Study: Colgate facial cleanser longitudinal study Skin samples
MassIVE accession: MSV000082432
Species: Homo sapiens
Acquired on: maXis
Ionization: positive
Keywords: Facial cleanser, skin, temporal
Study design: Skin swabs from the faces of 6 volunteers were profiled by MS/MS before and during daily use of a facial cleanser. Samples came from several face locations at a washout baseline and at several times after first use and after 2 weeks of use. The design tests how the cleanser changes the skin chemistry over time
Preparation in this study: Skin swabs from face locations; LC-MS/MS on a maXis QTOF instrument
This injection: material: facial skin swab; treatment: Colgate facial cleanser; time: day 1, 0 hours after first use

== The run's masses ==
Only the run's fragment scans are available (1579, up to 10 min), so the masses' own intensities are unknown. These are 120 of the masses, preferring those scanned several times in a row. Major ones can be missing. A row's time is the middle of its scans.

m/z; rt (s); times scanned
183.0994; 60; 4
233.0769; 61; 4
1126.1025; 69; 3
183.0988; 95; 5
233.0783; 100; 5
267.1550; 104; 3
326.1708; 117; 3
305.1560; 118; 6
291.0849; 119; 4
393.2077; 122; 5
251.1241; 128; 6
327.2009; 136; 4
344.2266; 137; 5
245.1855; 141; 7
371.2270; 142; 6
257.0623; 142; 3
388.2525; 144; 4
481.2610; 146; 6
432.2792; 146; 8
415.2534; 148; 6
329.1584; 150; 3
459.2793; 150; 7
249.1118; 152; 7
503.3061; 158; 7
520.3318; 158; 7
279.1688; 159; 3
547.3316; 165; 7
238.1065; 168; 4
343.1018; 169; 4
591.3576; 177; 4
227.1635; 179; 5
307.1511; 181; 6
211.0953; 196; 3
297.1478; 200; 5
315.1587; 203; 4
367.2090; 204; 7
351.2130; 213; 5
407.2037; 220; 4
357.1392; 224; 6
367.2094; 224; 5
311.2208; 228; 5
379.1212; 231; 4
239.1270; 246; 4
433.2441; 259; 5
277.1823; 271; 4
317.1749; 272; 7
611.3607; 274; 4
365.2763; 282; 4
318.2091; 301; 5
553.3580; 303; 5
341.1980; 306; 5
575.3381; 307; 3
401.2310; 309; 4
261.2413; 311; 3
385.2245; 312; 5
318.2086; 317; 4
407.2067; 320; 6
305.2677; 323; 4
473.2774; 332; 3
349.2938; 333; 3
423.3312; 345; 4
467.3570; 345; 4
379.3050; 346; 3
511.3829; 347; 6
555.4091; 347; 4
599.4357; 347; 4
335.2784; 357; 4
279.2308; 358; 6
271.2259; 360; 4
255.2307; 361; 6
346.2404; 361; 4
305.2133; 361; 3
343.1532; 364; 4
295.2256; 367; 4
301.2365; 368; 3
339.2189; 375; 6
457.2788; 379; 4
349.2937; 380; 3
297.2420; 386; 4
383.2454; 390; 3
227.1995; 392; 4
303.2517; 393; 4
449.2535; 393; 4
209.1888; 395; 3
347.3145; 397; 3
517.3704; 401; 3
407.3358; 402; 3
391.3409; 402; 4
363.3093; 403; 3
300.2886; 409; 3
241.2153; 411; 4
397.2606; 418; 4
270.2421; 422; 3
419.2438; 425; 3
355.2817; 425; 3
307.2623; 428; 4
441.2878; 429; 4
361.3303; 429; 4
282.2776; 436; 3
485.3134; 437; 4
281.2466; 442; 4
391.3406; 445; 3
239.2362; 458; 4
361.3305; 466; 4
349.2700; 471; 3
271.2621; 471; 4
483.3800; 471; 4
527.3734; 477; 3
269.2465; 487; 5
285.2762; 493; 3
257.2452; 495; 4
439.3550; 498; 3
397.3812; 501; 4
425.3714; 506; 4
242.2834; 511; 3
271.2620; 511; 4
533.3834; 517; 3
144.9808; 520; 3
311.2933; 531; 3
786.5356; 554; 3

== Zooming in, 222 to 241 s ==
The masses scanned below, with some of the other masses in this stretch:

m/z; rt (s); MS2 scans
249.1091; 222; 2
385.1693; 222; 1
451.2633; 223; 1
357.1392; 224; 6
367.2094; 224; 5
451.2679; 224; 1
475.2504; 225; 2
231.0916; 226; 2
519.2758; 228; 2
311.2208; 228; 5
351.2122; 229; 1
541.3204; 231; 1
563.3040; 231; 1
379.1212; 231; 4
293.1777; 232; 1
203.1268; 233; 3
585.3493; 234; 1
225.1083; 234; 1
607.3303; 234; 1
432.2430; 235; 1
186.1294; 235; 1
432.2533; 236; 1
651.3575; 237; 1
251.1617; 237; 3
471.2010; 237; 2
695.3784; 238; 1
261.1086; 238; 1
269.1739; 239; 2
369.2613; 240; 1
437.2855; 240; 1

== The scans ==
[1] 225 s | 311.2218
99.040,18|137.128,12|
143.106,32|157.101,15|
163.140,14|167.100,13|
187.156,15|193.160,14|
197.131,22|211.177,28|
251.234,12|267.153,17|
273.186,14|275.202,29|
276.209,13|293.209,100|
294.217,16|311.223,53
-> Ion C18H31O4+, likely [M+H]+ of C18H30O4; structure open.
Peak assignments:
- 143.106 = C8H15O2+ loss of C10H16O2
- 157.101 = C12H13+
- 197.131 = C15H17+
- 275.202 = C18H27O2+ loss of 2 H2O
- 293.209 = C18H29O3+ loss of H2O
- 311.223 = precursor

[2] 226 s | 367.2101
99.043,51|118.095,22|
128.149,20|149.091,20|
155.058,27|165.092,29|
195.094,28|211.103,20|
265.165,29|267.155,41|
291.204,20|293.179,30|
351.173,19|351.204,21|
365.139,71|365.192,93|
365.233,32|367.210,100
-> Best ion formula, uncertain: C18H32NaO6+. A better scan would help confirm this. Much of the strong signal is not assigned to this ion.

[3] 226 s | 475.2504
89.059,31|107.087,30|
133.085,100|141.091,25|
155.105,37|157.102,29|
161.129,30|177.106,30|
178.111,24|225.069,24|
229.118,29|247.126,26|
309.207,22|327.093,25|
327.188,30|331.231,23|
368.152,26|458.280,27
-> Best ion formula, uncertain: C21H40NaO10+. Another ion of the same compound would help confirm this.

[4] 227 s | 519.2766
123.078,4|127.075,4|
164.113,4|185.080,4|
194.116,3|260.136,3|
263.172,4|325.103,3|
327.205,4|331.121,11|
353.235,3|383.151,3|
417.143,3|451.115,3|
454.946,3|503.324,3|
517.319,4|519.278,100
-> Best ion formula, uncertain: C25H43O11+. A better scan would help confirm this.

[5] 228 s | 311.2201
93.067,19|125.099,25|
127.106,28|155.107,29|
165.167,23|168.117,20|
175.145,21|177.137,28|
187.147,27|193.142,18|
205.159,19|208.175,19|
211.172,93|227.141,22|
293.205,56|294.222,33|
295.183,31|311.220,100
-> The ion is C18H31O4+. A better scan would help confirm this. Much of the strong signal is not assigned to this ion.

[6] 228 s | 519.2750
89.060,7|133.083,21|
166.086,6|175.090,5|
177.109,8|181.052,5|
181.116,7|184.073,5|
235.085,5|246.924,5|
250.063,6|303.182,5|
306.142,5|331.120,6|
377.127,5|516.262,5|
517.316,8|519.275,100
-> The ion is C25H43O11+. A better scan would help confirm this.

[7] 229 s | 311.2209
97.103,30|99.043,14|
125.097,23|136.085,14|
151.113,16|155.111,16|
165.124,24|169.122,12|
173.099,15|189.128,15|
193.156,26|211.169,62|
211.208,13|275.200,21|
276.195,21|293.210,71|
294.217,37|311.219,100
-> Ion C18H31O4+, likely [M+H]+ of C18H30O4; structure open.

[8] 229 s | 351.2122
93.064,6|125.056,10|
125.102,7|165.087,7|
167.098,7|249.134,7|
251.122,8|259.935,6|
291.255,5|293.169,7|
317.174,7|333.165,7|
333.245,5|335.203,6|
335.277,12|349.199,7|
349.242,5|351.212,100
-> Best ion formula, uncertain: C18H32NaO5+. Another ion of the same compound would help confirm this.

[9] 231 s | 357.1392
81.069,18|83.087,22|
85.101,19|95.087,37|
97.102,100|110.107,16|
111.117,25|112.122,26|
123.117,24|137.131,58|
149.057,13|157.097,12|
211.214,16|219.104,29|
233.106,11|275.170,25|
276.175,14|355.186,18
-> By mass alone: 123.117 C9H15+, 111.117 C8H15+, 97.102 C7H13+, 85.101 C6H13+. No formula scored well. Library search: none.

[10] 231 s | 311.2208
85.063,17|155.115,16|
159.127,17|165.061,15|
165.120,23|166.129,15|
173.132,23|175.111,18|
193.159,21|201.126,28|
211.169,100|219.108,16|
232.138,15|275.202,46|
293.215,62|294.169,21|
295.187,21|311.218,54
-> No formula scored well. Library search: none.

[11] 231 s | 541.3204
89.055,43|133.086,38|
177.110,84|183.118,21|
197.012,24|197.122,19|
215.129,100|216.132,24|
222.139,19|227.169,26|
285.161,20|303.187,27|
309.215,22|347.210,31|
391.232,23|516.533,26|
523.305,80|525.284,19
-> Best ion formula, uncertain: C25H49O12+. A better scan would help confirm this. Much of the strong signal is not assigned to this ion.

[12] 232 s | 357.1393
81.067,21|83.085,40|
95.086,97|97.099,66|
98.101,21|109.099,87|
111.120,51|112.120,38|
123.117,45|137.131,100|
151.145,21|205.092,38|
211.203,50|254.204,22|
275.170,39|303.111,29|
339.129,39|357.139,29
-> Best ion formula, uncertain: C14H29O6S2+. Much of the strong signal is not assigned to this ion.

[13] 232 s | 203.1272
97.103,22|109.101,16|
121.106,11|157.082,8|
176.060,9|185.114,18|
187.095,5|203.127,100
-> Best ion formula, uncertain: C10H19O4+.

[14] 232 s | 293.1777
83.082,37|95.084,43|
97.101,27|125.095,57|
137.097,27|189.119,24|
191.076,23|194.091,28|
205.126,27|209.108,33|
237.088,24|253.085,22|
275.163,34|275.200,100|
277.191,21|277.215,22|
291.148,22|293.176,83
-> By mass alone: 137.097 C9H13O+, 97.101 C7H13+. No formula scored well. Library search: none.

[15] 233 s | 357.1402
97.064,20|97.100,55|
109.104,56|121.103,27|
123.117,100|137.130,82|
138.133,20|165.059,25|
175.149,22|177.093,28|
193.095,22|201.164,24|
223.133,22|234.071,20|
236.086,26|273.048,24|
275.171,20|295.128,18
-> By mass alone: 123.117 C9H15+. No formula scored well. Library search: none.

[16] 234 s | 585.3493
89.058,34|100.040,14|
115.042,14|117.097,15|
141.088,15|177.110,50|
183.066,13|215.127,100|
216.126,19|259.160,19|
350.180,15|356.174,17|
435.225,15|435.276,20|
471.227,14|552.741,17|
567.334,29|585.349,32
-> Best ion formula, uncertain: C27H53O13+. A better scan would help confirm this. Much of the strong signal is not assigned to this ion.

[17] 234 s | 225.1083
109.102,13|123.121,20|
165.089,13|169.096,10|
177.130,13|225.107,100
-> Best ion formula, uncertain: C10H18NaO4+. A better scan would help confirm this.

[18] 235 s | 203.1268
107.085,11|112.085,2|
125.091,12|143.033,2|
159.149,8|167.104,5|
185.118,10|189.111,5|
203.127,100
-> Best ion formula, uncertain: C10H19O4+.

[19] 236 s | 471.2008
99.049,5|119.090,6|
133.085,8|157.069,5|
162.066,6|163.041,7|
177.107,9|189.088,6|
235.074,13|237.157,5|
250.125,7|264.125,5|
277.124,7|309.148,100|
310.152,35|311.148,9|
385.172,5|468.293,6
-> Best ion formula, uncertain: C26H31O8+. A better scan would help confirm this.
Peak assignments:
- 133.085 = C6H13O3+
- 235.074 = C16H11O2+
- 277.124 = C19H17O2+ loss of C7H14O6
- 309.148 = C20H21O3+ loss of C6H10O5
- 311.148 = C16H23O6+ loss of C10H8O2

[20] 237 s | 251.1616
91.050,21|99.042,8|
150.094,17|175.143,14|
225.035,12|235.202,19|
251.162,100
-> Best ion formula, uncertain: C13H24NaO3+. A better scan would help confirm this.

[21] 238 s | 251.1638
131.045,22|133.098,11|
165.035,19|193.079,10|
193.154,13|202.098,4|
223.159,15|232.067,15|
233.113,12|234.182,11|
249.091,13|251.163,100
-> The ion is C15H23O3+. A better scan would help confirm this.

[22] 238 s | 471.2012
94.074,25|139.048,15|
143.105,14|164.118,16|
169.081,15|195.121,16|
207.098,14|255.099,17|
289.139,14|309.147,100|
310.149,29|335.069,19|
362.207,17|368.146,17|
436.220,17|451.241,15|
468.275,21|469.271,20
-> Best ion formula, uncertain: C26H31O8+. A better scan would help confirm this. Much of the strong signal is not assigned to this ion.

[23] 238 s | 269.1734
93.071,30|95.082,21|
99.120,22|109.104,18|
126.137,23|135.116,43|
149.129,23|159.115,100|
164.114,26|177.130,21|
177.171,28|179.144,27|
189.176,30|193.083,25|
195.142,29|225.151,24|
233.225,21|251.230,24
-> By mass alone: 135.116 C10H15+, 93.071 C7H9+. No formula scored well. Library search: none.

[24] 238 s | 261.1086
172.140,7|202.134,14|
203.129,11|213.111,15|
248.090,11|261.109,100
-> Best ion formula, uncertain: C13H18NaO4+. A better scan would help confirm this.

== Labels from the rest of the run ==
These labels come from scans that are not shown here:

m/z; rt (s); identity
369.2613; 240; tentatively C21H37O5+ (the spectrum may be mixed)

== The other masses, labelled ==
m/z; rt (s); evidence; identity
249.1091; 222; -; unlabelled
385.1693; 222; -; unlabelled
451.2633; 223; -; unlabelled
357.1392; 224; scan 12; tentatively C14H29O6S2+ (the spectrum may be mixed)
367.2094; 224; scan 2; tentatively C18H32NaO6+ (the spectrum may be mixed)
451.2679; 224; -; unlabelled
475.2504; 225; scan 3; tentatively C21H40NaO10+, in a PEG-type series, so probably a contaminant
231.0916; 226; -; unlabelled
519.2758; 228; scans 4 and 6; tentatively C25H43O11+, in a PEG-type series, so probably a contaminant
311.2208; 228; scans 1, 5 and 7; probably C18H30O4 [M+H]+
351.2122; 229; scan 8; tentatively C18H32NaO5+
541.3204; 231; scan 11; tentatively C25H49O12+ (the spectrum may be mixed)
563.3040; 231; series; probably a PEG-type polymer or detergent, one of a series 44.026 Da apart in neutral mass
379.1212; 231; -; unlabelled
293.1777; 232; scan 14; unlabelled
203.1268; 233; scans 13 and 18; tentatively C10H19O4+
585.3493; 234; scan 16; tentatively C27H53O13+ (the spectrum may be mixed)
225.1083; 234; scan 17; tentatively C10H18NaO4+
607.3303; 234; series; probably a PEG-type polymer or detergent, one of a series 44.026 Da apart in neutral mass
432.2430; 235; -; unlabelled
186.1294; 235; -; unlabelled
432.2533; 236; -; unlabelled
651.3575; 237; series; probably a PEG-type polymer or detergent, one of a series 44.026 Da apart in neutral mass
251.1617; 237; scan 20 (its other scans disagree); tentatively C13H24NaO3+
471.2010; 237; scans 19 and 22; tentatively C26H31O8+
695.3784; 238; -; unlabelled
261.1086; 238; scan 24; tentatively C13H18NaO4+
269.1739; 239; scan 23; unlabelled
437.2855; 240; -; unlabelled